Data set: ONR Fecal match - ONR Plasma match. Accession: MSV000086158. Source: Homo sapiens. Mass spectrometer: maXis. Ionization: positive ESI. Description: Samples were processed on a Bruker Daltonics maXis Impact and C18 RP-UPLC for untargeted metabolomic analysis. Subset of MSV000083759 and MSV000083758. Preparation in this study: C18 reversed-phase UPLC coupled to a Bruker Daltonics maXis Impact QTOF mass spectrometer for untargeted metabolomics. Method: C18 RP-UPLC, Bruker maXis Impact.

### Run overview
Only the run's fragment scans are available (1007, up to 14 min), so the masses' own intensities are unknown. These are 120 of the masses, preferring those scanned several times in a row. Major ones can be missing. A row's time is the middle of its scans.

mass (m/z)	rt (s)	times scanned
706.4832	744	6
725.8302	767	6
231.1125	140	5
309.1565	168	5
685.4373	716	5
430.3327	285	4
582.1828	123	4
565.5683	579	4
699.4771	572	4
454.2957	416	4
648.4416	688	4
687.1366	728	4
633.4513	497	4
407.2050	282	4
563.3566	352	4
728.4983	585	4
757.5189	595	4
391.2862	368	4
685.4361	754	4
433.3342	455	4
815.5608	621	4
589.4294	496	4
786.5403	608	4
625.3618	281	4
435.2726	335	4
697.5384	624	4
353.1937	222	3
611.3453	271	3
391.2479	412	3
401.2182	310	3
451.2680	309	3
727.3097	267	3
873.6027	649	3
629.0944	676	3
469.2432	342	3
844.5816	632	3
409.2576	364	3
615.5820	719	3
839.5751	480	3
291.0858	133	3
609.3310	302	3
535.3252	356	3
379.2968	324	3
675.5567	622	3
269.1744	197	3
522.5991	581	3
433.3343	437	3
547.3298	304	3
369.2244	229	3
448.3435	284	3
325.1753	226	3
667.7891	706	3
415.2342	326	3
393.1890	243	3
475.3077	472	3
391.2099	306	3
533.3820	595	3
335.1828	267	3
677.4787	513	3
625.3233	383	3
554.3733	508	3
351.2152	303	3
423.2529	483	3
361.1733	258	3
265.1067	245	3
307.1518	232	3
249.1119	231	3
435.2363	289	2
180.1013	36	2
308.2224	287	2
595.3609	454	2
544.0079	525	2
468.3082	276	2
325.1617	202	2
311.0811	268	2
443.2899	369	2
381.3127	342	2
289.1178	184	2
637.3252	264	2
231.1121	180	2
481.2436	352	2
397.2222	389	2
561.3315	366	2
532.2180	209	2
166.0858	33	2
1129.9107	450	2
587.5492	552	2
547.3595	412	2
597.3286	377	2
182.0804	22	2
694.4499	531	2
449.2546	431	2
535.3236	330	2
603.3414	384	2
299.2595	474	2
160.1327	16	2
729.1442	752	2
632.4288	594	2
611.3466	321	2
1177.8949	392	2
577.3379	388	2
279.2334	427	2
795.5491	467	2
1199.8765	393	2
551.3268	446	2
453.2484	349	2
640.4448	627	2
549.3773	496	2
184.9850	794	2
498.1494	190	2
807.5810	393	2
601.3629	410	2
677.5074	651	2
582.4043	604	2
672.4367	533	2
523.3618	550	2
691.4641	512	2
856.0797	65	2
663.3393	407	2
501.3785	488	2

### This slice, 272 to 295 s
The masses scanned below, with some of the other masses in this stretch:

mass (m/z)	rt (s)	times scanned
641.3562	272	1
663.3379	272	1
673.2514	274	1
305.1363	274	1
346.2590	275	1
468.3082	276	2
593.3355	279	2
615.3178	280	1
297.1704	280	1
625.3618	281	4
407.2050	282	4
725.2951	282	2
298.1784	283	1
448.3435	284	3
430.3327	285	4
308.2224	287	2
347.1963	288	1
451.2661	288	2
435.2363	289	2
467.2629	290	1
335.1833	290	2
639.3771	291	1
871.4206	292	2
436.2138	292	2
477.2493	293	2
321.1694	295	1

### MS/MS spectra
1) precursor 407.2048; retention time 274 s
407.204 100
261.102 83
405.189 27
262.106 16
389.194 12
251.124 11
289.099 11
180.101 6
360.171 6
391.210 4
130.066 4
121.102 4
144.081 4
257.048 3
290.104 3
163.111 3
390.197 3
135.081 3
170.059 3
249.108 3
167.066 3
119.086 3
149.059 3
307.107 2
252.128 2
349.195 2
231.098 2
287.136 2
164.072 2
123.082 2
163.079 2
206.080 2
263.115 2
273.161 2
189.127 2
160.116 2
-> Ion formula probably C20H32NaO7+. This scan alone may not settle the call.

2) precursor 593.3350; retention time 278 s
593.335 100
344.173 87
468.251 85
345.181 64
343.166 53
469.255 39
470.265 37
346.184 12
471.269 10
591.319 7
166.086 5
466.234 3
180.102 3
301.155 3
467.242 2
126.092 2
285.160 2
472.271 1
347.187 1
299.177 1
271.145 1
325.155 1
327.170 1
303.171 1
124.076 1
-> Likely formula C33H44N4O6 ([M+H]+, ion C33H45N4O6+). Confidence 0.87. Likely class: Tetrapyrroles and derivatives.
Peak assignments: 593.335: C33H45N4O6+ (precursor); 166.086: C9H12NO2+
Ranked candidates for C33H44N4O6 [M+H]+: 0.12 CCC1=C(C)C(=O)NC1CC1=NC(=Cc2[nH]c(CC3NC(=O)C(CC)C3C)c(C)c2CCC(=O)O)C(CCC(=O)O)=C1C (in silico); 0.04 CCC=C(C)C(Cc1[nH]c(C=C2N=C(CC3NC(=O)C(C)=C3CC)C(C)=C2CCC(=O)O)c(CCC(=O)O)c1C)NC=O; 0.84 other

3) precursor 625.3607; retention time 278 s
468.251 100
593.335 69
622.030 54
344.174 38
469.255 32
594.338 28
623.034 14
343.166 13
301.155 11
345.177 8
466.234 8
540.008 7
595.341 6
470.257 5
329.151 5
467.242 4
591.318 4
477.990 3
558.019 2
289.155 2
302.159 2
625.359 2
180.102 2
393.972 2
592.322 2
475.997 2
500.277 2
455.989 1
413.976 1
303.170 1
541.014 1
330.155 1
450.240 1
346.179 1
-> Likely formula C34H48N4O7 ([M+H]+, ion C34H49N4O7+). Confidence 0.94. Likely class: Tetrapyrroles and derivatives.
Peak assignments: 625.359: C34H49N4O7+ (precursor); 593.335: C33H45N4O6+ loss of CH4O; 467.242: C28H35O6+ loss of C6H14N4O; 301.155: C17H21N2O3+

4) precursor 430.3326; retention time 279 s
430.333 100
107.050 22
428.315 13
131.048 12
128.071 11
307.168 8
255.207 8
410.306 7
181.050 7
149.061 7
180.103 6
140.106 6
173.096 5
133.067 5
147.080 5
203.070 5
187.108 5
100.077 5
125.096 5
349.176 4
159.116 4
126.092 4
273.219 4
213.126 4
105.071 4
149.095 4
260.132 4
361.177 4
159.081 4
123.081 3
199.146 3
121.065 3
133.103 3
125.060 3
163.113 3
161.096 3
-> Likely formula C27H43NO3 ([M+H]+, ion C27H44NO3+). Confidence 0.84.
Peak assignments: 430.333: C27H44NO3+ (precursor); 213.126: C15H17O+; 203.070: C12H11O3+; 199.146: C15H19+; 180.103: C10H14NO2+; 173.096: C12H13O+; 163.113: C11H15O+; 161.096: C11H13O+; 159.116: C12H15+; 159.081: C11H11O+; 149.095: C10H13O+; 149.061: C9H9O2+; 147.080: C10H11O+; 140.106: C8H14NO+; 133.103: C10H13+; 133.067: C9H9O+; 131.048: C9H7O+; 128.071: C6H10NO2+; 126.092: C7H12NO+; 125.096: C8H13O+; 125.060: C7H9O2+; 123.081: C8H11O+; 121.065: C8H9O+; 107.050: C7H7O+; 105.071: C8H9+; 100.077: C5H10NO+
Ranked candidates for C27H43NO3 [M+H]+: 0.15 CNCC(C=CCC(CCCCCCC1CCCC1)Cc1ccc(O)cc1)CC(=O)O (in silico); 0.85 other

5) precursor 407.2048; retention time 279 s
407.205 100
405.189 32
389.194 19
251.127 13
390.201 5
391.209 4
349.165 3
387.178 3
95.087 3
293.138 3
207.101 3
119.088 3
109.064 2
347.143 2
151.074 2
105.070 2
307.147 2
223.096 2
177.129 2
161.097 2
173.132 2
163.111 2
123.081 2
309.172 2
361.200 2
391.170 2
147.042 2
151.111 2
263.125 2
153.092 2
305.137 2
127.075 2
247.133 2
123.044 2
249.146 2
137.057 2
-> Ion formula probably C20H32NaO7+. This scan alone may not settle the call.

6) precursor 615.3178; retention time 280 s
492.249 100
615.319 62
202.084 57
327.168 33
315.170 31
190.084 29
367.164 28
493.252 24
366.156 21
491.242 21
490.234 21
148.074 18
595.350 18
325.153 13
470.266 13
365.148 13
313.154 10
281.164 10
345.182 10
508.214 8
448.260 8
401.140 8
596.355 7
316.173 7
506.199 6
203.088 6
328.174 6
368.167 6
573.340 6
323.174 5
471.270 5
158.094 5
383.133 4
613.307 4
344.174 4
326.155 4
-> Elutes with scan 2, and the two masses fit one molecule, C33H44N4O6, as [M+H]+ there and [M+Na]+ here. Tentatively Urobilinogen, CCC1=C(C)C(Cc2[nH]c(Cc3[nH]c(CC4NC(=O)C(C)=C4CC)c(C)c3CCC(=O)O)c(CCC(=O)O)c2C)NC1=O (C33H44N4O6, [M+Na]+). Confidence 0.53. Likely class: Tetrapyrroles and derivatives.
Ranked candidates for C33H44N4O6 [M+Na]+: 0.53 Urobilinogen, CCC1=C(C)C(Cc2[nH]c(Cc3[nH]c(CC4NC(=O)C(C)=C4CC)c(C)c3CCC(=O)O)c(CCC(=O)O)c2C)NC1=O; 0.07 CCC1=C(C)C(Cc2[nH]c(Cc3[nH]c(CC4NC(=O)C(CC)=C4C)c(C)c3CCC(=O)O)c(CCC(=O)O)c2C)NC1=O; 0.40 other

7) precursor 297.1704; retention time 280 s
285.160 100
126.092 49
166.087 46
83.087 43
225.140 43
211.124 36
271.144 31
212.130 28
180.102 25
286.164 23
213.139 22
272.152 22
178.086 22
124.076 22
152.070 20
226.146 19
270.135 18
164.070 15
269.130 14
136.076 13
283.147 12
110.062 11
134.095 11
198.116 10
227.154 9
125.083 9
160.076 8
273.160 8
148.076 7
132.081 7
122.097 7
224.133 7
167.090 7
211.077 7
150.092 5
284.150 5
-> Fragments with one fitting formula: 122.097 C8H12N+, 83.087 C6H11+.

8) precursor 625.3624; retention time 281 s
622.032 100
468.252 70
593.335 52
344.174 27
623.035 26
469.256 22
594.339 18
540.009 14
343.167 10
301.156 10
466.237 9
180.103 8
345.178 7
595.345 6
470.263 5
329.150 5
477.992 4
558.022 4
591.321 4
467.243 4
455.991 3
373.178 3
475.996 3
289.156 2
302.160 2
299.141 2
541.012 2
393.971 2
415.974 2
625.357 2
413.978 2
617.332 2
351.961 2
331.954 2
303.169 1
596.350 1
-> Likely formula C34H48N4O7 ([M+H]+, ion C34H49N4O7+). Confidence 0.94. Likely class: Tetrapyrroles and derivatives.
Peak assignments: 625.357: C34H49N4O7+ (precursor); 593.335: C33H45N4O6+ loss of CH4O; 470.263: C26H36N3O5+ loss of C8H13NO2; 180.103: C10H14NO2+

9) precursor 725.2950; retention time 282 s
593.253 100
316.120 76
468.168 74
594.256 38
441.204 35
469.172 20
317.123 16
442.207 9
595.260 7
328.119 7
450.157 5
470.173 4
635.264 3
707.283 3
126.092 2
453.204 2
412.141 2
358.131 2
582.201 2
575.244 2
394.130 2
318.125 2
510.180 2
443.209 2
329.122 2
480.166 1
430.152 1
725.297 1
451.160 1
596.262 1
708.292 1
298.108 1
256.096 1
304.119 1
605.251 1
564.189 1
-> Ion formula probably C37H45N2O13+. Confidence 0.65.
Peak assignments: 725.297: C37H45N2O13+ (precursor); 593.253: C32H37N2O9+ loss of C5H8O4; 328.119: C18H18NO5+; 316.120: C17H18NO5+

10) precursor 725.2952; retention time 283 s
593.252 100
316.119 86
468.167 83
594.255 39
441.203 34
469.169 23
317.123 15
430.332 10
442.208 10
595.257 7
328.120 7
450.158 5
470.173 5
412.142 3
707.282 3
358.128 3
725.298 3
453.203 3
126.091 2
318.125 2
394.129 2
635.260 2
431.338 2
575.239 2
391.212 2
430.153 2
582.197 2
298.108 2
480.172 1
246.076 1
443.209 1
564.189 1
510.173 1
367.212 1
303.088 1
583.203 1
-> Ion formula probably C37H45N2O13+. Confidence 0.65.
Peak assignments: 725.298: C37H45N2O13+ (precursor); 593.252: C32H37N2O9+ loss of C5H8O4; 328.120: C18H18NO5+; 316.119: C17H18NO5+

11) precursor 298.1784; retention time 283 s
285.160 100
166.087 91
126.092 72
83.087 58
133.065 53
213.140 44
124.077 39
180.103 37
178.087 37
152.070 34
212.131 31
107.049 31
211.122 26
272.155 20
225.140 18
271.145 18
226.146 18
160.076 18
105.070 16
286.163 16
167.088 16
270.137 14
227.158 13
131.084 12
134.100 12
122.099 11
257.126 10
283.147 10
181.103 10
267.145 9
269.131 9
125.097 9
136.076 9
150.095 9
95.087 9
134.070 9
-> Fragments with one fitting formula: 95.087 C7H11+, 83.087 C6H11+.

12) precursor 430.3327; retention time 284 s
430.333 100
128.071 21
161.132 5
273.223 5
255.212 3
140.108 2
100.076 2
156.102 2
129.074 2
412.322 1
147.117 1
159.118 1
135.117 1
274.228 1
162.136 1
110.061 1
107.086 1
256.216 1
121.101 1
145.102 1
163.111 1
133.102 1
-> Likely formula C27H43NO3 ([M+H]+, ion C27H44NO3+). Confidence 0.87. Likely class: Steroids and steroid derivatives.
Peak assignments: 430.333: C27H44NO3+ (precursor); 412.322: C27H42NO2+ loss of H2O; 273.223: C19H29O+ loss of C8H15NO2; 255.212: C19H27+ loss of C8H17NO3; 161.132: C12H17+; 159.118: C12H15+; 156.102: C8H14NO2+; 147.117: C11H15+; 140.108: C8H14NO+; 135.117: C10H15+; 128.071: C6H10NO2+; 100.076: C5H10NO+

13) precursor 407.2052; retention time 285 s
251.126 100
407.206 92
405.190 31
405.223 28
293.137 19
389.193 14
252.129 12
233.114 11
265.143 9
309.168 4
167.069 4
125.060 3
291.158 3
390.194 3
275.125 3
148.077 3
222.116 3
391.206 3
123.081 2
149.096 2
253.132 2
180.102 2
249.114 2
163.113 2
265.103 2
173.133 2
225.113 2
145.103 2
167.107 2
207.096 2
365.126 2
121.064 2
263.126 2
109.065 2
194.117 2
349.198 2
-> Ion formula probably C20H32NaO7+. Confidence 0.69.
Peak assignments: 407.206: C20H32NaO7+ (precursor); 389.193: C20H30NaO6+ loss of H2O; 233.114: C12H18NaO3+ loss of C8H14O4

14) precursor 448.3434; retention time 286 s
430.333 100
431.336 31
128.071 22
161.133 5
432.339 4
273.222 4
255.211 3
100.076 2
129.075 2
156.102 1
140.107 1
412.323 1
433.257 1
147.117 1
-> Composition C27H46NO4+; not identified further. Confidence 1.00. Likely class: Steroids and steroid derivatives.
Peak assignments: 430.333: C27H44NO3+ loss of H2O; 161.133: C12H17+; 128.071: C6H10NO2+

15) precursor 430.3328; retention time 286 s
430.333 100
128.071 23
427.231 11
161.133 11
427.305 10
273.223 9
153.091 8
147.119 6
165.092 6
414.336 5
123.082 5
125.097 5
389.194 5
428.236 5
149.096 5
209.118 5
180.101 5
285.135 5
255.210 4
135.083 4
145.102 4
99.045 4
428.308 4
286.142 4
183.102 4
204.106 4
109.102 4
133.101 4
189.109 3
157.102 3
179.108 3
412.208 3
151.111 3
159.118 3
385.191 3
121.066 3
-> Ion formula probably C27H44NO3+. Confidence 0.55.
Peak assignments: 430.333: C27H44NO3+ (precursor); 273.223: C19H29O+ loss of C8H15NO2; 255.210: C19H27+ loss of C8H17NO3; 209.118: C12H17O3+; 183.102: C10H15O3+; 180.101: C10H14NO2+; 179.108: C11H15O2+; 165.092: C10H13O2+; 161.133: C12H17+; 159.118: C12H15+; 157.102: C12H13+; 153.091: C9H13O2+; 151.111: C10H15O+; 149.096: C10H13O+; 145.102: C11H13+; 133.101: C10H13+; 128.071: C6H10NO2+; 125.097: C8H13O+; 123.082: C8H11O+; 121.066: C8H9O+; 109.102: C8H13+; 99.045: C5H7O2+

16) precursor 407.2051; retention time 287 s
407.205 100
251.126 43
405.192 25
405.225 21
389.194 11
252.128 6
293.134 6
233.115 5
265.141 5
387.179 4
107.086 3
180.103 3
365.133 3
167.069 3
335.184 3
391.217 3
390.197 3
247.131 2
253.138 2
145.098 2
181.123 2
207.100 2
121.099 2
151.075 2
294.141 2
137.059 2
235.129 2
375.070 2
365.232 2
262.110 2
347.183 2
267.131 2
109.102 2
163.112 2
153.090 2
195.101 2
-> Ion formula probably C20H32NaO7+. Confidence 0.69.
Peak assignments: 407.205: C20H32NaO7+ (precursor); 389.194: C20H30NaO6+ loss of H2O; 347.183: C18H28NaO5+ loss of C2H4O2; 293.134: C14H22NaO5+ loss of C6H10O2; 265.141: C13H22NaO4+ loss of C7H10O3; 251.126: C12H20NaO4+ loss of C8H12O3; 235.129: C12H20NaO3+ loss of C8H12O4; 107.086: C8H11+

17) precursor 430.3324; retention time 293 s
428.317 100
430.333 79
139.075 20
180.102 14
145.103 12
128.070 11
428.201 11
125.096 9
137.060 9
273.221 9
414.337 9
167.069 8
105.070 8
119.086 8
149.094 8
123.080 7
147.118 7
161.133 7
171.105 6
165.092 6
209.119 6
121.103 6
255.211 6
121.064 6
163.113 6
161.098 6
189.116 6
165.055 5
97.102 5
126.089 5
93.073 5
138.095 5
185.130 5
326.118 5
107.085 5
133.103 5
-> Ion formula probably C27H44NO3+.

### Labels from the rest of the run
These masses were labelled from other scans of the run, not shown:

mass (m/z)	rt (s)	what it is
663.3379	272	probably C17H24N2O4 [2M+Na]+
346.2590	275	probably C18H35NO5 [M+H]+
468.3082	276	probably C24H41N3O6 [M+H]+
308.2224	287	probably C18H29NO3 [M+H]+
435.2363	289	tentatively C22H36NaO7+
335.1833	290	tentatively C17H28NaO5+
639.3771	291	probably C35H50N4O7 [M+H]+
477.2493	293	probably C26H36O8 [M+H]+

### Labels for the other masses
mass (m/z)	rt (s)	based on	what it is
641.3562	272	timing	probably [2M+H]+ of the molecule that gives 663.3379 (C17H24N2O4)
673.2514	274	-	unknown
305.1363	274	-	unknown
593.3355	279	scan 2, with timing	probably [M+H]+ of the molecule that gives 615.3178 (tentatively Urobilinogen)
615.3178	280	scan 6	tentatively Urobilinogen, C33H44N4O6 [M+Na]+
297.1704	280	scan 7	unknown
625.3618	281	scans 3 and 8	probably C34H48N4O7 [M+H]+
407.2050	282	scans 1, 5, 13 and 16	tentatively C20H32NaO7+
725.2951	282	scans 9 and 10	tentatively C37H45N2O13+
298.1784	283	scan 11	unknown
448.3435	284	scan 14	C27H46NO4+
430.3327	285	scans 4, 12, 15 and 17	probably C27H43NO3 [M+H]+
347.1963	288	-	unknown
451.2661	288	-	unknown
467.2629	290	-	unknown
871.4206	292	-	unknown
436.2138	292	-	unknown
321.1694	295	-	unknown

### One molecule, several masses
- At 272 s, 2 masses probably come from one molecule, C17H24N2O4: 663.3379 [2M+Na]+ and 641.3562 [2M+H]+.
- At 280 s, 2 masses probably come from one molecule, tentatively Urobilinogen (C33H44N4O6): 615.3178 [M+Na]+ and 593.3355 [M+H]+.